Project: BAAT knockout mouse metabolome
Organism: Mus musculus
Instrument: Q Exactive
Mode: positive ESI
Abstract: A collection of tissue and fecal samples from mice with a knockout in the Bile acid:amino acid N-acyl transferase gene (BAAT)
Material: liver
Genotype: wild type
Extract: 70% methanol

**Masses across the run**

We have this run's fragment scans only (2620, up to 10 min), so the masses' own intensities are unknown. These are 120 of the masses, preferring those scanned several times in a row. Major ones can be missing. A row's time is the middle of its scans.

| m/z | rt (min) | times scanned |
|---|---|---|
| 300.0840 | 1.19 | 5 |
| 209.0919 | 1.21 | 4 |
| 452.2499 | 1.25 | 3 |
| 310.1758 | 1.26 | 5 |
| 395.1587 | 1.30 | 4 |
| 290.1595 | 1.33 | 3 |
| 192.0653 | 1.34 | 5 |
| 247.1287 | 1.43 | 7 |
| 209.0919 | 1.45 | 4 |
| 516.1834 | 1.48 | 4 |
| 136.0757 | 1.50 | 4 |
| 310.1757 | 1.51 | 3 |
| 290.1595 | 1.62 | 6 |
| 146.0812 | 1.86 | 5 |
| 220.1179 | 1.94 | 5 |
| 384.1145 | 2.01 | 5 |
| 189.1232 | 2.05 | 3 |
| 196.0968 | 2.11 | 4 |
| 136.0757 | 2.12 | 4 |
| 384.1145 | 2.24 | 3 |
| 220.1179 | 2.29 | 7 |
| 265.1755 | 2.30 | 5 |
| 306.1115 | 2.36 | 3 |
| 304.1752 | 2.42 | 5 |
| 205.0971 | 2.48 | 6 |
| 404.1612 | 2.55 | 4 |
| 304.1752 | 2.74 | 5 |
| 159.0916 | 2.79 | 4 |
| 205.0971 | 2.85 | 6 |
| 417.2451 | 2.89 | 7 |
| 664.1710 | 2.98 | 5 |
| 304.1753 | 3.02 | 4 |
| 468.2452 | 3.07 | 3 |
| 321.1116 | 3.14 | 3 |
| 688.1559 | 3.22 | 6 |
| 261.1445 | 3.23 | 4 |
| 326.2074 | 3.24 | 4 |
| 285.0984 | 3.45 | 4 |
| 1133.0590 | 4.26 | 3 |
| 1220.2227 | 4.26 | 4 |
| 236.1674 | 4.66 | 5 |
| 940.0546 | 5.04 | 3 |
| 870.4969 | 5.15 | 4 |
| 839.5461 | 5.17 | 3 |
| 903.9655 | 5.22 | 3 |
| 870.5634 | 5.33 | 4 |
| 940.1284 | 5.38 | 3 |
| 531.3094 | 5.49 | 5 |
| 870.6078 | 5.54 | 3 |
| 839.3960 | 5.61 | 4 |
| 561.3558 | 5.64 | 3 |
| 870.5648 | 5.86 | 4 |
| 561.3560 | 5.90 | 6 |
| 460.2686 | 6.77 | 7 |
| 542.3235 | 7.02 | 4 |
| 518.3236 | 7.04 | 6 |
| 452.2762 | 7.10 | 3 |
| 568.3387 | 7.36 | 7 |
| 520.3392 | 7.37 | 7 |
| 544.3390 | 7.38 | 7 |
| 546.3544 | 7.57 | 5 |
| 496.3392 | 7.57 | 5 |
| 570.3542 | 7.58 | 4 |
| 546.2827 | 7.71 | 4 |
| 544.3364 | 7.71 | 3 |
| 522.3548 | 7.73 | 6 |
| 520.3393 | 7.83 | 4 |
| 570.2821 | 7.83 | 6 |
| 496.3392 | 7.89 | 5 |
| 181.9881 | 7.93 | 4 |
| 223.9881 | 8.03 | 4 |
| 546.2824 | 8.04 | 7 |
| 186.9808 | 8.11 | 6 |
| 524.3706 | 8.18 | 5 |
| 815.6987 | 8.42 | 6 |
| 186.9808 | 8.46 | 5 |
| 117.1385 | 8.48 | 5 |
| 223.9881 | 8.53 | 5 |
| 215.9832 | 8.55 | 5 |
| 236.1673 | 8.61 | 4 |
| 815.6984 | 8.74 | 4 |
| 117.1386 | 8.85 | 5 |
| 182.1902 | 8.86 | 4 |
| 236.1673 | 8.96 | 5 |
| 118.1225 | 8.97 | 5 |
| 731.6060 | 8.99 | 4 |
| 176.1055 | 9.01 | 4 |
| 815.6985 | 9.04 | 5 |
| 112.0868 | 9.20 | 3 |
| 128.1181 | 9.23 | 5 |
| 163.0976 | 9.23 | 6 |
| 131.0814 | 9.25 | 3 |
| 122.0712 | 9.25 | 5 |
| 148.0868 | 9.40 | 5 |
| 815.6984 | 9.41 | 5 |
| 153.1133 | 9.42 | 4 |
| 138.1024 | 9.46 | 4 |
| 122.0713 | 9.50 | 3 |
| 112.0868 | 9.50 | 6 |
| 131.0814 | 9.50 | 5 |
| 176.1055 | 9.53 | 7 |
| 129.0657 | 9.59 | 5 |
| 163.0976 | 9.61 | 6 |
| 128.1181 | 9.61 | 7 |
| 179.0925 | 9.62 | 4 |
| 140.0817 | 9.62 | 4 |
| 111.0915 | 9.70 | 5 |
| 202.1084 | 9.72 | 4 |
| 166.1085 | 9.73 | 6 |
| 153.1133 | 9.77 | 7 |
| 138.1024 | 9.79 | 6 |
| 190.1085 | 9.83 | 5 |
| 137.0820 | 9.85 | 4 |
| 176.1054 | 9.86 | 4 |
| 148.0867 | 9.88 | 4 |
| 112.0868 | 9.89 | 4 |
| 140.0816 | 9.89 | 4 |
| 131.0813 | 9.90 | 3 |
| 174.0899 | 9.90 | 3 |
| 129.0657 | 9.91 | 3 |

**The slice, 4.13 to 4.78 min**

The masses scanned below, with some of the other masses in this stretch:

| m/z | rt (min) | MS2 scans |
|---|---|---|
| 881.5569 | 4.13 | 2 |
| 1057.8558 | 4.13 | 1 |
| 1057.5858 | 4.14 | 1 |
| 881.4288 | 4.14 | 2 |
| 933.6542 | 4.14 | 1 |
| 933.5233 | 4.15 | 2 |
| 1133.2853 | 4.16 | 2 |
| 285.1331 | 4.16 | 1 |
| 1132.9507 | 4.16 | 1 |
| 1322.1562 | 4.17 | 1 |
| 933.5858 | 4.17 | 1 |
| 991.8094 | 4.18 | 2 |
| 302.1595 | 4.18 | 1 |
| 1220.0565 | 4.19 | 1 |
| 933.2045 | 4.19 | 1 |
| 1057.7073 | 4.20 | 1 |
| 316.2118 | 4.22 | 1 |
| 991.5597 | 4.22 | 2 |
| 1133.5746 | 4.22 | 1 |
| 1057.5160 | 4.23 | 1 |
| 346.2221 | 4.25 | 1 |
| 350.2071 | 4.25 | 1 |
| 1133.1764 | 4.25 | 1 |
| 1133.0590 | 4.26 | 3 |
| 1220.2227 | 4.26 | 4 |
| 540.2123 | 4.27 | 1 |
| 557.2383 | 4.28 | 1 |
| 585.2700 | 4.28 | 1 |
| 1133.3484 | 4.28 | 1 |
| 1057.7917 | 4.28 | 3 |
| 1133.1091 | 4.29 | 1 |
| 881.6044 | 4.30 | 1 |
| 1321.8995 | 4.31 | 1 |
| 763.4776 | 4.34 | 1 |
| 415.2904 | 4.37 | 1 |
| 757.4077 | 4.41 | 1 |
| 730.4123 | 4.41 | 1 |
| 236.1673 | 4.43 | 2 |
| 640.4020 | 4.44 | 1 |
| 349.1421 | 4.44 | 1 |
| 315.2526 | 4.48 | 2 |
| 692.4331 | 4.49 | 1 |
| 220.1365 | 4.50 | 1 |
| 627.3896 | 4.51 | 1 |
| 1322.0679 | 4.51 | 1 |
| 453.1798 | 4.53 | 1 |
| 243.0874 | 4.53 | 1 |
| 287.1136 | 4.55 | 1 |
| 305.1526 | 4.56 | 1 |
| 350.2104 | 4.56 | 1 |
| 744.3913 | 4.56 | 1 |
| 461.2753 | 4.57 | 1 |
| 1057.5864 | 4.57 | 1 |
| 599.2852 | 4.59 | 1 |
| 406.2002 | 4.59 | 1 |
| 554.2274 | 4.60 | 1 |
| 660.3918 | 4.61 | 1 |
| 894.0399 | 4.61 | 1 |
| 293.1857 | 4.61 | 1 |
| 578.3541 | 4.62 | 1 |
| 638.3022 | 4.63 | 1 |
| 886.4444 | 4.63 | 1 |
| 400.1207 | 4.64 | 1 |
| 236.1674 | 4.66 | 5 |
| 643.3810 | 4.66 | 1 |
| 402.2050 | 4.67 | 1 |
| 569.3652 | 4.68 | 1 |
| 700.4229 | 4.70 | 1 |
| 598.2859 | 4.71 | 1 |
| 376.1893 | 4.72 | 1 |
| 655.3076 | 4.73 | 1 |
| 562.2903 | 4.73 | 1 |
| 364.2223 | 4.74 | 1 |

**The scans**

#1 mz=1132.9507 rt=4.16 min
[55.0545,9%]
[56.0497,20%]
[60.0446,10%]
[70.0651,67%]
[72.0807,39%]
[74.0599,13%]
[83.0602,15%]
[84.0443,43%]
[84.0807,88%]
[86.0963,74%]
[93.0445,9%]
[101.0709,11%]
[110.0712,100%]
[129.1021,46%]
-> Fragments with one fitting formula: 129.1021 C6H13N2O+, 110.0712 C5H8N3+, 101.0709 C4H9N2O+, 93.0445 C5H5N2+, 86.0963 C5H12N+, 84.0807 C5H10N+, 84.0443 C4H6NO+, 83.0602 C4H7N2+, 74.0599 C3H8NO+, 72.0807 C4H10N+, 70.0651 C4H8N+, 60.0446 C2H6NO+, 56.0497 C3H6N+, 55.0545 C4H7+.

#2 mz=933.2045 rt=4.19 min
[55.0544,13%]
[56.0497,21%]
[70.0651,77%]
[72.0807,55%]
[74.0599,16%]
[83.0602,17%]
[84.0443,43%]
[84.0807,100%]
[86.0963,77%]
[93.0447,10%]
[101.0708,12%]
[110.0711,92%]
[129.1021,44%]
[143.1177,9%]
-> Fragments with one fitting formula: 143.1177 C7H15N2O+, 129.1021 C6H13N2O+, 110.0711 C5H8N3+, 101.0708 C4H9N2O+, 93.0447 C5H5N2+, 86.0963 C5H12N+, 84.0807 C5H10N+, 84.0443 C4H6NO+, 83.0602 C4H7N2+, 74.0599 C3H8NO+, 72.0807 C4H10N+, 70.0651 C4H8N+, 56.0497 C3H6N+, 55.0544 C4H7+.

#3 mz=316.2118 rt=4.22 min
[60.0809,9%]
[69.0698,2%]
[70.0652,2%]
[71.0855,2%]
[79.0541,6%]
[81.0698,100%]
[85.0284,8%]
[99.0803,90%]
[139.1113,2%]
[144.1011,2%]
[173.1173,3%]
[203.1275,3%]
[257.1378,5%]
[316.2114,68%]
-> Ion formula C16H30NO5+; adduct and structure open. Estimated probability 0.99.
Peaks: 60.0809 C3H10N+; 79.0541 C6H7+; 81.0698 C6H9+; 85.0284 C4H5O2+; 99.0803 C6H11O+; 257.1378 C13H21O5+; 316.2114 C16H30NO5+ precursor

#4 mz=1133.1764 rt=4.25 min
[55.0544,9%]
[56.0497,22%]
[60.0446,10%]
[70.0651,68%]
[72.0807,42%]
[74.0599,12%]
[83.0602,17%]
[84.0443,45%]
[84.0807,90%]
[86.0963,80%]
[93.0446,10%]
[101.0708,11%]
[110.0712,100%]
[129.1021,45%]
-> Fragments with one fitting formula: 129.1021 C6H13N2O+, 110.0712 C5H8N3+, 101.0708 C4H9N2O+, 93.0446 C5H5N2+, 86.0963 C5H12N+, 84.0807 C5H10N+, 84.0443 C4H6NO+, 83.0602 C4H7N2+, 74.0599 C3H8NO+, 72.0807 C4H10N+, 70.0651 C4H8N+, 60.0446 C2H6NO+, 56.0497 C3H6N+, 55.0544 C4H7+.

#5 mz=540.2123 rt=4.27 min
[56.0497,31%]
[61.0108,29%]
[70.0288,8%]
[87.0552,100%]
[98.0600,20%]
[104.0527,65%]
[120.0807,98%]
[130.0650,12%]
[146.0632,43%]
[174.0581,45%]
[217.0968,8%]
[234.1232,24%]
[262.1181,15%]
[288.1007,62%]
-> Likely formula C23H33N5O8S ([M+H]+, ion C23H34N5O8S+). Estimated probability 0.97.
Chance of each structure for C23H33N5O8S [M+H]+: CSCCC(NC(C)=O)C(=O)NC(CC(N)=O)C(=O)NC(Cc1ccccc1)C(=O)NC(CO)C(=O)O (in silico), p=23%; not listed, p=77%
Peaks: 56.0497 C3H6N+; 61.0108 C2H5S+; 70.0288 C3H4NO+; 87.0552 C3H7N2O+; 98.0600 C5H8NO+; 104.0527 C4H10NS+; 120.0807 C8H10N+; 130.0650 C9H8N+; 146.0632 C6H12NOS+; 174.0581 C7H12NO2S+; 217.0968 C12H13N2O2+; 234.1232 C12H16N3O2+; 262.1181 C13H16N3O3+

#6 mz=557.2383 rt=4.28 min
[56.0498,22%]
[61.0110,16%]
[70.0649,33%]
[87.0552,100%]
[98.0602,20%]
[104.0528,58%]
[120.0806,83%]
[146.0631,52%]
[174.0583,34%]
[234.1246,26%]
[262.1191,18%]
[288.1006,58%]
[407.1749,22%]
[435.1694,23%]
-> Comes out with scan 5, and together they fit one molecule, C23H33N5O8S, as [M+H]+ there and [M+NH4]+ here. That would make the ion C23H37N6O8S+.
Peaks: 56.0498 C3H6N+; 61.0110 C2H5S+; 70.0649 C4H8N+; 87.0552 C3H7N2O+; 98.0602 C5H8NO+; 104.0528 C4H10NS+; 120.0806 C8H10N+; 146.0631 C6H12NOS+; 174.0583 C7H12NO2S+; 262.1191 C13H16N3O3+; 407.1749 C19H27N4O4S+; 435.1694 C20H27N4O5S+

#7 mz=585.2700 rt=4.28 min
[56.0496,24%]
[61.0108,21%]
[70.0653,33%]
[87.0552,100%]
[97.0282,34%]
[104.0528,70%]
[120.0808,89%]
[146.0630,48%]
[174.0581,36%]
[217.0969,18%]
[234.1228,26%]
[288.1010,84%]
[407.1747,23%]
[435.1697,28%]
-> Fragments with one fitting formula: 120.0808 C8H10N+, 97.0282 C5H5O2+, 87.0552 C3H7N2O+, 70.0653 C4H8N+, 56.0496 C3H6N+.

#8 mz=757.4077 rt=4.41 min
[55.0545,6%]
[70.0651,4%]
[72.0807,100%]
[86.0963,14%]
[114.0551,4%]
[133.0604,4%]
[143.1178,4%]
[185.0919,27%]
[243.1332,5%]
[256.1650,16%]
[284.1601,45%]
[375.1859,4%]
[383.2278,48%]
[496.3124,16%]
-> Likely formula C33H56N8O12 ([M+H]+, ion C33H57N8O12+). Estimated probability 0.97.
Peaks: 55.0545 C4H7+; 70.0651 C4H8N+; 72.0807 C4H10N+; 86.0963 C5H12N+; 114.0551 C5H8NO2+; 133.0604 C4H9N2O3+; 143.1178 C7H15N2O+; 185.0919 C8H13N2O3+; 243.1332 C11H19N2O4+; 256.1650 C12H22N3O3+; 284.1601 C13H22N3O4+

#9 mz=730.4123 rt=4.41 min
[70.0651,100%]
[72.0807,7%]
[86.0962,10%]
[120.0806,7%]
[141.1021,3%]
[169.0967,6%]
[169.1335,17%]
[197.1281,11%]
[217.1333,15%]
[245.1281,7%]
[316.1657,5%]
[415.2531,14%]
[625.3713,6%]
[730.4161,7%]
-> Likely formula C36H55N7O9 ([M+H]+, ion C36H56N7O9+). Estimated probability 0.99. Likely class: Polypeptides.
Peaks: 70.0651 C4H8N+; 72.0807 C4H10N+; 86.0962 C5H12N+; 120.0806 C8H10N+; 169.0967 C8H13N2O2+; 169.1335 C9H17N2O+; 197.1281 C10H17N2O2+; 217.1333 C13H17N2O+; 245.1281 C14H17N2O2+; 316.1657 C17H22N3O3+; 730.4161 C36H56N7O9+ precursor

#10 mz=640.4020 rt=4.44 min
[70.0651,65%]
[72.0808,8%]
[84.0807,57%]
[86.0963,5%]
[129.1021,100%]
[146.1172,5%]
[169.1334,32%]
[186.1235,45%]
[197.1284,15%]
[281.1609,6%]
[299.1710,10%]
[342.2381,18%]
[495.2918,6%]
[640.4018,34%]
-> Likely formula C30H53N7O8 ([M+H]+, ion C30H54N7O8+). Estimated probability 0.99.
Peaks: 70.0651 C4H8N+; 72.0808 C4H10N+; 84.0807 C5H10N+; 86.0963 C5H12N+; 129.1021 C6H13N2O+; 146.1172 C7H16NO2+; 169.1334 C9H17N2O+; 186.1235 C8H16N3O2+; 197.1284 C10H17N2O2+; 281.1609 C13H21N4O3+; 299.1710 C13H23N4O4+; 342.2381 C17H32N3O4+; 495.2918 C23H39N6O6+; 640.4018 C30H54N7O8+ precursor

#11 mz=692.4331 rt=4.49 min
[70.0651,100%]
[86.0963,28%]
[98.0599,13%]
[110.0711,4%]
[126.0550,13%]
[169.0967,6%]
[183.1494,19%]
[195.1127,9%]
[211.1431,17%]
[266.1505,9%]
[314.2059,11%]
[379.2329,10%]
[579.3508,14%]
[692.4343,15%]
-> Likely formula C34H57N7O8 ([M+H]+, ion C34H58N7O8+). Estimated probability 0.97.
Peaks: 70.0651 C4H8N+; 86.0963 C5H12N+; 98.0599 C5H8NO+; 110.0711 C5H8N3+; 126.0550 C6H8NO2+; 169.0967 C8H13N2O2+; 183.1494 C10H19N2O+; 195.1127 C10H15N2O2+; 211.1431 C11H19N2O2+; 692.4343 C34H58N7O8+ precursor

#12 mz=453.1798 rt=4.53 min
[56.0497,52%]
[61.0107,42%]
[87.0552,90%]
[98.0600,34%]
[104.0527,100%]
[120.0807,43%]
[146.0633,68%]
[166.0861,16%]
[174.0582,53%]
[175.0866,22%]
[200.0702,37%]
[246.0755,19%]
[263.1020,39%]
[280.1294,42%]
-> Likely formula C20H28N4O6S ([M+H]+, ion C20H29N4O6S+). Estimated probability 1.00.
Chance of each structure for C20H28N4O6S [M+H]+: CSCCC(NC(C)=O)C(=O)NC(CC(N)=O)C(=O)NC(Cc1ccccc1)C(=O)O (in silico), p=23%; not listed, p=77%
Peaks: 56.0497 C3H6N+; 61.0107 C2H5S+; 87.0552 C3H7N2O+; 98.0600 C5H8NO+; 104.0527 C4H10NS+; 120.0807 C8H10N+; 146.0633 C6H12NOS+; 166.0861 C9H12NO2+; 174.0582 C7H12NO2S+; 175.0866 C10H11N2O+; 263.1020 C13H15N2O4+; 280.1294 C13H18N3O4+

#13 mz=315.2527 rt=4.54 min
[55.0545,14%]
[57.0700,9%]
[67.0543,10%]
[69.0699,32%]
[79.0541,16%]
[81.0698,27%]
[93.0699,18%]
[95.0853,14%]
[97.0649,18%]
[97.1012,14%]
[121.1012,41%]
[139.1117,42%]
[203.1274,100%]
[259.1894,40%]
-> [M+H]+ of Dibutyl sebacate (C18H34O4); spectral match. CCCCOC(=O)CCCCCCCCC(=O)OCCCC.
Peaks: 55.0545 C4H7+; 57.0700 C4H9+ (*CCCC); 67.0543 C5H7+; 69.0699 C5H9+; 79.0541 C6H7+; 81.0698 C6H9+; 93.0699 C7H9+; 95.0853 C7H11+; 97.0649 C6H9O+; 97.1012 C7H13+; 121.1012 C9H13+; 139.1117 C9H15O+; 203.1274 C10H19O4+; 259.1894 C14H27O4+ (*OC(=O)CCCCCCCCC(=O)OCCCC)

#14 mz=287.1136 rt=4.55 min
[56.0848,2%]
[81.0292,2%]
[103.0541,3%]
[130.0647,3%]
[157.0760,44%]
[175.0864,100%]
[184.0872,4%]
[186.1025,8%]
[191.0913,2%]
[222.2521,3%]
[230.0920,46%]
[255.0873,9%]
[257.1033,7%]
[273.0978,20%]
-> Likely formula C14H14N4O3 ([M+H]+, ion C14H15N4O3+). Estimated probability 0.95.
Chance of each structure for C14H14N4O3 [M+H]+: 10-(methoxymethyl)-7,8-dimethylbenzo[g]pteridine-2,4-dione, COCn1c2nc(=O)[nH]c(=O)c-2nc2cc(C)c(C)cc21, p=32%; 10-(2-hydroxyethyl)-7,8-dimethylbenzo[g]pteridine-2,4-dione, Cc1cc2nc3c(=O)[nH]c(=O)nc-3n(CCO)c2cc1C, p=8%; COCn1c(=O)nc(O)c2nc3cc(C)c(C)cc3nc21 (in silico), p=4%; Cc1cc2c(cc1C)[n+]([O-])c1c(=O)n(C)c(=O)nc-1n2C, p=3%; not listed, p=53%
Peaks: 157.0760 C10H9N2+; 175.0864 C10H11N2O+; 186.1025 C11H12N3+; 230.0920 C12H12N3O2+; 255.0873 C13H11N4O2+; 257.1033 C13H13N4O2+; 273.0978 C13H13N4O3+

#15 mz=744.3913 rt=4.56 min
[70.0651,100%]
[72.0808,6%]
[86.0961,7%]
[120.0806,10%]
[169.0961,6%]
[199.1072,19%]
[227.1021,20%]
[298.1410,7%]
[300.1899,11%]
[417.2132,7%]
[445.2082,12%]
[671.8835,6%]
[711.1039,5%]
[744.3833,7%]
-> Fragments with one fitting formula: 120.0806 C8H10N+, 86.0961 C5H12N+, 72.0808 C4H10N+, 70.0651 C4H8N+.

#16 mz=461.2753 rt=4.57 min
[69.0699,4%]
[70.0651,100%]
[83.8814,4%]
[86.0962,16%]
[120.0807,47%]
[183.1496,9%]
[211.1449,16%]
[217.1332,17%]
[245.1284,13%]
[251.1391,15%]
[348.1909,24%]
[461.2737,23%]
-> Tentatively CC(C)CC(C)NC(=O)C(Cc1ccccc1)NC(=O)C1CCCN1C(=O)C(N)CC(=O)O or a related isomer (C24H36N4O5, [M+H]+). Estimated probability 0.52.
Peaks: 70.0651 C4H8N+; 86.0962 C5H12N+; 120.0807 C8H10N+; 183.1496 C10H19N2O+; 217.1332 C13H17N2O+; 245.1284 C14H17N2O2+; 251.1391 C13H19N2O3+; 348.1909 C18H26N3O4+; 461.2737 C24H37N4O5+ precursor

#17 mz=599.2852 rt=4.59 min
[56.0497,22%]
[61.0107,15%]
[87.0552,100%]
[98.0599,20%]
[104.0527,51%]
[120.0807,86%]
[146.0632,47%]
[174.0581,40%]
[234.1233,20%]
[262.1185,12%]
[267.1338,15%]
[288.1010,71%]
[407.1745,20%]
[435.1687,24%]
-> Likely formula C26H39N5O8S ([M+NH4]+, ion C26H43N6O8S+). Estimated probability 0.94.
Peaks: 56.0497 C3H6N+; 61.0107 C2H5S+; 87.0552 C3H7N2O+; 98.0599 C5H8NO+; 104.0527 C4H10NS+; 120.0807 C8H10N+; 146.0632 C6H12NOS+; 174.0581 C7H12NO2S+; 234.1233 C12H16N3O2+; 262.1185 C13H16N3O3+; 267.1338 C13H19N2O4+; 407.1745 C19H27N4O4S+; 435.1687 C20H27N4O5S+

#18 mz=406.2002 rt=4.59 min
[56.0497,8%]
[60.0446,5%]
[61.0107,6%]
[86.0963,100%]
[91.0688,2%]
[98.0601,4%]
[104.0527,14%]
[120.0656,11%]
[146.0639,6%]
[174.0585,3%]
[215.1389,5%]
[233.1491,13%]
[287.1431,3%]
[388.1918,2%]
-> Likely formula C17H31N3O6S ([M+H]+, ion C17H32N3O6S+). Estimated probability 1.00. Likely class: Carboxylic acids and derivatives.
Chance of each structure for C17H31N3O6S [M+H]+: COC(=O)C(CO)NC(=O)C(CC(C)C)NC(=O)C(CCSC)NC(C)=O (in silico), p=17%; not listed, p=83%
Peaks: 56.0497 C3H6N+; 60.0446 C2H6NO+; 61.0107 C2H5S+; 86.0963 C5H12N+; 98.0601 C5H8NO+; 104.0527 C4H10NS+; 120.0656 C4H10NO3+; 146.0639 C6H12NOS+; 215.1389 C10H19N2O3+; 233.1491 C10H21N2O4+

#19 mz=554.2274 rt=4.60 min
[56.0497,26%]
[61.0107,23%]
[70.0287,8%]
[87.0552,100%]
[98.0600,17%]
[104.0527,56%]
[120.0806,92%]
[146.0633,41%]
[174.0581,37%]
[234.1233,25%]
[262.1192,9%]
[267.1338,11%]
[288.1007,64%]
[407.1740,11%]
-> Likely formula C24H35N5O8S ([M+H]+, ion C24H36N5O8S+). Estimated probability 0.99.
Peaks: 56.0497 C3H6N+; 61.0107 C2H5S+; 70.0287 C3H4NO+; 87.0552 C3H7N2O+; 98.0600 C5H8NO+; 104.0527 C4H10NS+; 120.0806 C8H10N+; 146.0633 C6H12NOS+; 174.0581 C7H12NO2S+; 234.1233 C12H16N3O2+; 267.1338 C13H19N2O4+

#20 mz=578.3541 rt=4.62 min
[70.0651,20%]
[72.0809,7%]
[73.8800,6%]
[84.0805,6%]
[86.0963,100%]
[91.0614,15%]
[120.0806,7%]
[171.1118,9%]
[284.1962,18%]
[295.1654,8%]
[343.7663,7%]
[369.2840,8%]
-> Best ion formula, uncertain: C29H48N5O7+. Estimated probability 0.51.
Peaks: 70.0651 C4H8N+; 72.0809 C4H10N+; 84.0805 C5H10N+; 86.0963 C5H12N+; 120.0806 C8H10N+; 171.1118 C8H15N2O2+; 284.1962 C14H26N3O3+; 295.1654 C15H23N2O4+

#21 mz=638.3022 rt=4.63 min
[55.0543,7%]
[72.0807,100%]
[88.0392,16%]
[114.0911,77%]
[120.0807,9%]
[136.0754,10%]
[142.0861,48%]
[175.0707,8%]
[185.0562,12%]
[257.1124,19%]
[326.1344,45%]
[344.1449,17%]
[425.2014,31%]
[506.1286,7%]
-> Likely formula C29H43N5O11 ([M+H]+, ion C29H44N5O11+). Estimated probability 0.95.
Chance of each structure for C29H43N5O11 [M+H]+: COC(=O)C(Cc1ccc(O)cc1)NC(=O)C(NC(=O)C(CO)NC(=O)C(CC(=O)O)NC(=O)C(NC(C)=O)C(C)C)C(C)C (in silico), p=22%; not listed, p=78%
Peaks: 55.0543 C4H7+; 72.0807 C4H10N+; 88.0392 C3H6NO2+; 114.0911 C6H12NO+; 120.0807 C8H10N+; 136.0754 C8H10NO+; 142.0861 C7H12NO2+; 175.0707 C6H11N2O4+; 185.0562 C7H9N2O4+; 257.1124 C11H17N2O5+; 326.1344 C14H20N3O6+; 344.1449 C14H22N3O7+

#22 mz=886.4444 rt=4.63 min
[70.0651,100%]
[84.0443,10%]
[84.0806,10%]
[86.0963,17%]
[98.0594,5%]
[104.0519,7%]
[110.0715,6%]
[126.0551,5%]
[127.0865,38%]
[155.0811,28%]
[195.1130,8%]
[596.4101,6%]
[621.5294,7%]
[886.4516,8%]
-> Fragments with one fitting formula: 155.0811 C7H11N2O2+, 127.0865 C6H11N2O+, 126.0551 C6H8NO2+, 110.0715 C5H8N3+, 86.0963 C5H12N+, 84.0806 C5H10N+, 84.0443 C4H6NO+, 70.0651 C4H8N+.

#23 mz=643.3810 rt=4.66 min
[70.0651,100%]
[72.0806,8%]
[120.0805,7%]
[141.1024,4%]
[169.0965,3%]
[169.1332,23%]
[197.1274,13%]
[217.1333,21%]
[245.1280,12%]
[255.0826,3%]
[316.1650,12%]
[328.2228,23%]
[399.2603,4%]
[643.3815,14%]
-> Likely formula C33H50N6O7 ([M+H]+, ion C33H51N6O7+). Estimated probability 1.00.
Peaks: 70.0651 C4H8N+; 72.0806 C4H10N+; 120.0805 C8H10N+; 141.1024 C7H13N2O+; 169.1332 C9H17N2O+; 197.1274 C10H17N2O2+; 217.1333 C13H17N2O+; 245.1280 C14H17N2O2+; 316.1650 C17H22N3O3+; 328.2228 C16H30N3O4+; 399.2603 C19H35N4O5+; 643.3815 C33H51N6O7+ precursor

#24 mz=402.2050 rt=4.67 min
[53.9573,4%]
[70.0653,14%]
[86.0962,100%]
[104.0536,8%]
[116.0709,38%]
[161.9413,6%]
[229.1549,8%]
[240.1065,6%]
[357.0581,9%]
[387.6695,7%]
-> Likely formula C18H31N3O5S ([M+H]+, ion C18H32N3O5S+). Estimated probability 0.93.
Chance of each structure for C18H31N3O5S [M+H]+: CCC(C)C(NC(=O)C(CCSC)NC(C)=O)C(=O)N1CCCC1C(=O)O (in silico), p=20%; CSCCC(NC(C)=O)C(=O)NC(CC(C)C)C(=O)N1CCCC1C(=O)O (in silico), p=3%; not listed, p=77%
Peaks: 70.0653 C4H8N+; 86.0962 C5H12N+; 104.0536 C4H10NS+; 116.0709 C5H10NO2+; 229.1549 C11H21N2O3+

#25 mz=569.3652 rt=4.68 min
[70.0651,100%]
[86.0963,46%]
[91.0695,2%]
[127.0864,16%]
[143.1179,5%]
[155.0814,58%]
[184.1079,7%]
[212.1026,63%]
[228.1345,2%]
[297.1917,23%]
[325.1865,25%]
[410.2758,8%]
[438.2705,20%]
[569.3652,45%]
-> Likely formula C27H48N6O7 ([M+H]+, ion C27H49N6O7+). Estimated probability 0.99.
Peaks: 70.0651 C4H8N+; 86.0963 C5H12N+; 127.0864 C6H11N2O+; 143.1179 C7H15N2O+; 155.0814 C7H11N2O2+; 184.1079 C8H14N3O2+; 212.1026 C9H14N3O3+; 297.1917 C14H25N4O3+; 325.1865 C15H25N4O4+; 410.2758 C20H36N5O4+; 438.2705 C21H36N5O5+; 569.3652 C27H49N6O7+ precursor

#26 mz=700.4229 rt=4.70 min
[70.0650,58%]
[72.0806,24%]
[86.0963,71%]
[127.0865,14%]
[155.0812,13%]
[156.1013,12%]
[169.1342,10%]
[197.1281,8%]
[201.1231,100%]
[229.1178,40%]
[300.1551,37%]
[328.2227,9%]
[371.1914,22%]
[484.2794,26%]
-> Likely formula C32H57N7O10 ([M+H]+, ion C32H58N7O10+). Estimated probability 0.98.
Peaks: 70.0650 C4H8N+; 72.0806 C4H10N+; 86.0963 C5H12N+; 127.0865 C6H11N2O+; 155.0812 C7H11N2O2+; 156.1013 C8H14NO2+; 169.1342 C9H17N2O+; 197.1281 C10H17N2O2+; 201.1231 C9H17N2O3+; 229.1178 C10H17N2O4+; 300.1551 C13H22N3O5+; 328.2227 C16H30N3O4+

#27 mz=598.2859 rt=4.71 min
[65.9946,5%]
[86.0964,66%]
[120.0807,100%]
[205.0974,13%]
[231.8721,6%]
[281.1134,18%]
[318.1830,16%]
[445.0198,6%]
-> Likely formula C30H39N5O8 ([M+H]+, ion C30H40N5O8+). Estimated probability 0.99.
Chance of each structure for C30H39N5O8 [M+H]+: CC(C)CC(NC(=O)CNC(=O)C(N)Cc1ccccc1)C(=O)NC(Cc1ccccc1)C(=O)NC(CC(=O)O)C(=O)O (in silico), p=17%; not listed, p=83%
Peaks: 86.0964 C5H12N+; 120.0807 C8H10N+; 205.0974 C11H13N2O2+; 281.1134 C13H17N2O5+

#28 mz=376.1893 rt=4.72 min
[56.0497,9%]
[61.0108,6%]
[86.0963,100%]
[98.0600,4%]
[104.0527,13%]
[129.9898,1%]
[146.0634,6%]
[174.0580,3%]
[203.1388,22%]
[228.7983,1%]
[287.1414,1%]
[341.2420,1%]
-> Likely formula C16H29N3O5S ([M+H]+, ion C16H30N3O5S+). Estimated probability 0.99. Likely class: Carboxylic acids and derivatives.
Chance of each structure for C16H29N3O5S [M+H]+: CSCCC(NC(C)=O)C(=O)NC(CC(C)C)C(=O)NC(C)C(=O)O (in silico), p=10%; COC(=O)CNC(=O)C(CC(C)C)NC(=O)C(CCSC)NC(C)=O (in silico), p=4%; not listed, p=86%
Peaks: 56.0497 C3H6N+; 61.0108 C2H5S+; 86.0963 C5H12N+; 104.0527 C4H10NS+; 146.0634 C6H12NOS+; 203.1388 C9H19N2O3+

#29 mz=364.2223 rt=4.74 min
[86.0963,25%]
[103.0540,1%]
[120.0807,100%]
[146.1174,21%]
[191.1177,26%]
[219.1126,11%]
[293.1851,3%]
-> Likely formula C19H29N3O4 ([M+H]+, ion C19H30N3O4+). Estimated probability 0.99.
Chance of each structure for C19H29N3O4 [M+H]+: COC(=O)C(CC(C)C)NC(=O)C(Cc1ccccc1)NC(=O)C(C)N (in silico), p=14%; not listed, p=86%
Peaks: 86.0963 C5H12N+; 120.0807 C8H10N+; 146.1174 C7H16NO2+; 191.1177 C11H15N2O+; 219.1126 C12H15N2O2+

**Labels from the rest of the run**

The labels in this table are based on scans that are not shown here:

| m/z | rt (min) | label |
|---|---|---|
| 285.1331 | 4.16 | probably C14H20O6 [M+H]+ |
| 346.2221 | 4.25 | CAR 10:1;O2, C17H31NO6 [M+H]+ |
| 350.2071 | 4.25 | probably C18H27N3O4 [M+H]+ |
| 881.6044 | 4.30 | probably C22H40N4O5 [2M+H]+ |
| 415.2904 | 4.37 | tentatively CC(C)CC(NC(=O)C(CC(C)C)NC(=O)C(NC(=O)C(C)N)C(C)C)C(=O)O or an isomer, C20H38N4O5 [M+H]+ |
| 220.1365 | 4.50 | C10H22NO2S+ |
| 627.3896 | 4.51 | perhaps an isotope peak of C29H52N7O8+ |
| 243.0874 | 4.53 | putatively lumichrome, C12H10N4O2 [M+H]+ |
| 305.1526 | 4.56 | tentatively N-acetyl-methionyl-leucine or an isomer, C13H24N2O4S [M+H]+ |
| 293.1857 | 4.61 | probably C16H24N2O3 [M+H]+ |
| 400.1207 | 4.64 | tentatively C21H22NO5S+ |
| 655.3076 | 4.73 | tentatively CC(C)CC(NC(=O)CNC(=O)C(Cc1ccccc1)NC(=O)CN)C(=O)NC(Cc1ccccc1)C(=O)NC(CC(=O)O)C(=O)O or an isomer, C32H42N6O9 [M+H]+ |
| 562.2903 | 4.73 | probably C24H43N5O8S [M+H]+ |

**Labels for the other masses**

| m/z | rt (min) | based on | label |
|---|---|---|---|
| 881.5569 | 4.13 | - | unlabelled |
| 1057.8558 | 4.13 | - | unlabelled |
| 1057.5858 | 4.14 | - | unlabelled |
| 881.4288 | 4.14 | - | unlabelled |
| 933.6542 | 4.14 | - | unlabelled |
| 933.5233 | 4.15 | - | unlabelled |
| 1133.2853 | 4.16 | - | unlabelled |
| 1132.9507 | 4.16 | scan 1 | unlabelled |
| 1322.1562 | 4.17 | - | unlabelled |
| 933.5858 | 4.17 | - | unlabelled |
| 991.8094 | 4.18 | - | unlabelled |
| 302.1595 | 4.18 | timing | probably [M+NH4]+ of the molecule that gives 285.1331 (C14H20O6) |
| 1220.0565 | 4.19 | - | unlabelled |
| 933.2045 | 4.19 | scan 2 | unlabelled |
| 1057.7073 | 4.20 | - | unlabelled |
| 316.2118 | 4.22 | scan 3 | C16H30NO5+ |
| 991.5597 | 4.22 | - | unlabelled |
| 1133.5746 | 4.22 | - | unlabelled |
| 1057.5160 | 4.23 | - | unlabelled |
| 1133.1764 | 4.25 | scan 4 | unlabelled |
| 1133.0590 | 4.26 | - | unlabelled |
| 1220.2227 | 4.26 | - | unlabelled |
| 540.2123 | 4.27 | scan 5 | probably C23H33N5O8S [M+H]+ |
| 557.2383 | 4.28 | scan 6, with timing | probably [M+NH4]+ of the molecule that gives 540.2123 (C23H33N5O8S) |
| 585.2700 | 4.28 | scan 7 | unlabelled |
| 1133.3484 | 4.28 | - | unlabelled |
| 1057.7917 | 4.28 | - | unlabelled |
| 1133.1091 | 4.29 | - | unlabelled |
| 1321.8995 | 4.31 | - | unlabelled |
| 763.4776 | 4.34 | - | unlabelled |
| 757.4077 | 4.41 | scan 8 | probably C33H56N8O12 [M+H]+ |
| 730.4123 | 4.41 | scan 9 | probably C36H55N7O9 [M+H]+ |
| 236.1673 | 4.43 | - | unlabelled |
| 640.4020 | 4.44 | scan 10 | probably C30H53N7O8 [M+H]+ |
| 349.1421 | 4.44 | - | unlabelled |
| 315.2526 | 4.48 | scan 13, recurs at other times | putatively Dibutyl sebacate, C18H34O4 [M+H]+, usually a lab contaminant (perhaps background, or a peak's tail) |
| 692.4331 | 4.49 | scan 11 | probably C34H57N7O8 [M+H]+ |
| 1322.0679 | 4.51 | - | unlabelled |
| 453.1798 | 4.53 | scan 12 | probably C20H28N4O6S [M+H]+ |
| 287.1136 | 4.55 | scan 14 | probably C14H14N4O3 [M+H]+ |
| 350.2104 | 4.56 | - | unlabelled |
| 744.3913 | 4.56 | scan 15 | unlabelled |
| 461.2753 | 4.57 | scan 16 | tentatively CC(C)CC(C)NC(=O)C(Cc1ccccc1)NC(=O)C1CCCN1C(=O)C(N)CC(=O)O or an isomer, C24H36N4O5 [M+H]+ |
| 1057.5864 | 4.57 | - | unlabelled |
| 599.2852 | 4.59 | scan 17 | probably C26H39N5O8S [M+NH4]+ |
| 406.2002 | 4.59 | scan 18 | probably C17H31N3O6S [M+H]+ |
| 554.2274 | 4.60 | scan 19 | probably C24H35N5O8S [M+H]+ |
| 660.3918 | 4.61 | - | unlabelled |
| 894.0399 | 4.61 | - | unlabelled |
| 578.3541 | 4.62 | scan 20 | tentatively C29H48N5O7+ |
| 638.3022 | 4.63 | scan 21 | probably C29H43N5O11 [M+H]+ |
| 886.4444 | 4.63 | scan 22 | unlabelled |
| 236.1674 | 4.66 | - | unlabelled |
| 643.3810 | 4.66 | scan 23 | probably C33H50N6O7 [M+H]+ |
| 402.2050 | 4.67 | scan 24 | probably C18H31N3O5S [M+H]+ |
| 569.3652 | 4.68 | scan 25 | probably C27H48N6O7 [M+H]+ |
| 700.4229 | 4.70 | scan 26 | probably C32H57N7O10 [M+H]+ |
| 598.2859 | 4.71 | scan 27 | probably C30H39N5O8 [M+H]+ |
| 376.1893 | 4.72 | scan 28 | probably C16H29N3O5S [M+H]+ |
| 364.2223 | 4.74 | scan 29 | probably C19H29N3O4 [M+H]+ |

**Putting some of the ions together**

- At 4.16 min, 2 masses probably come from one molecule, C14H20O6: 285.1331 [M+H]+ and 302.1595 [M+NH4]+.
- At 4.27 min, 2 masses probably come from one molecule, C23H33N5O8S: 540.2123 [M+H]+ and 557.2383 [M+NH4]+.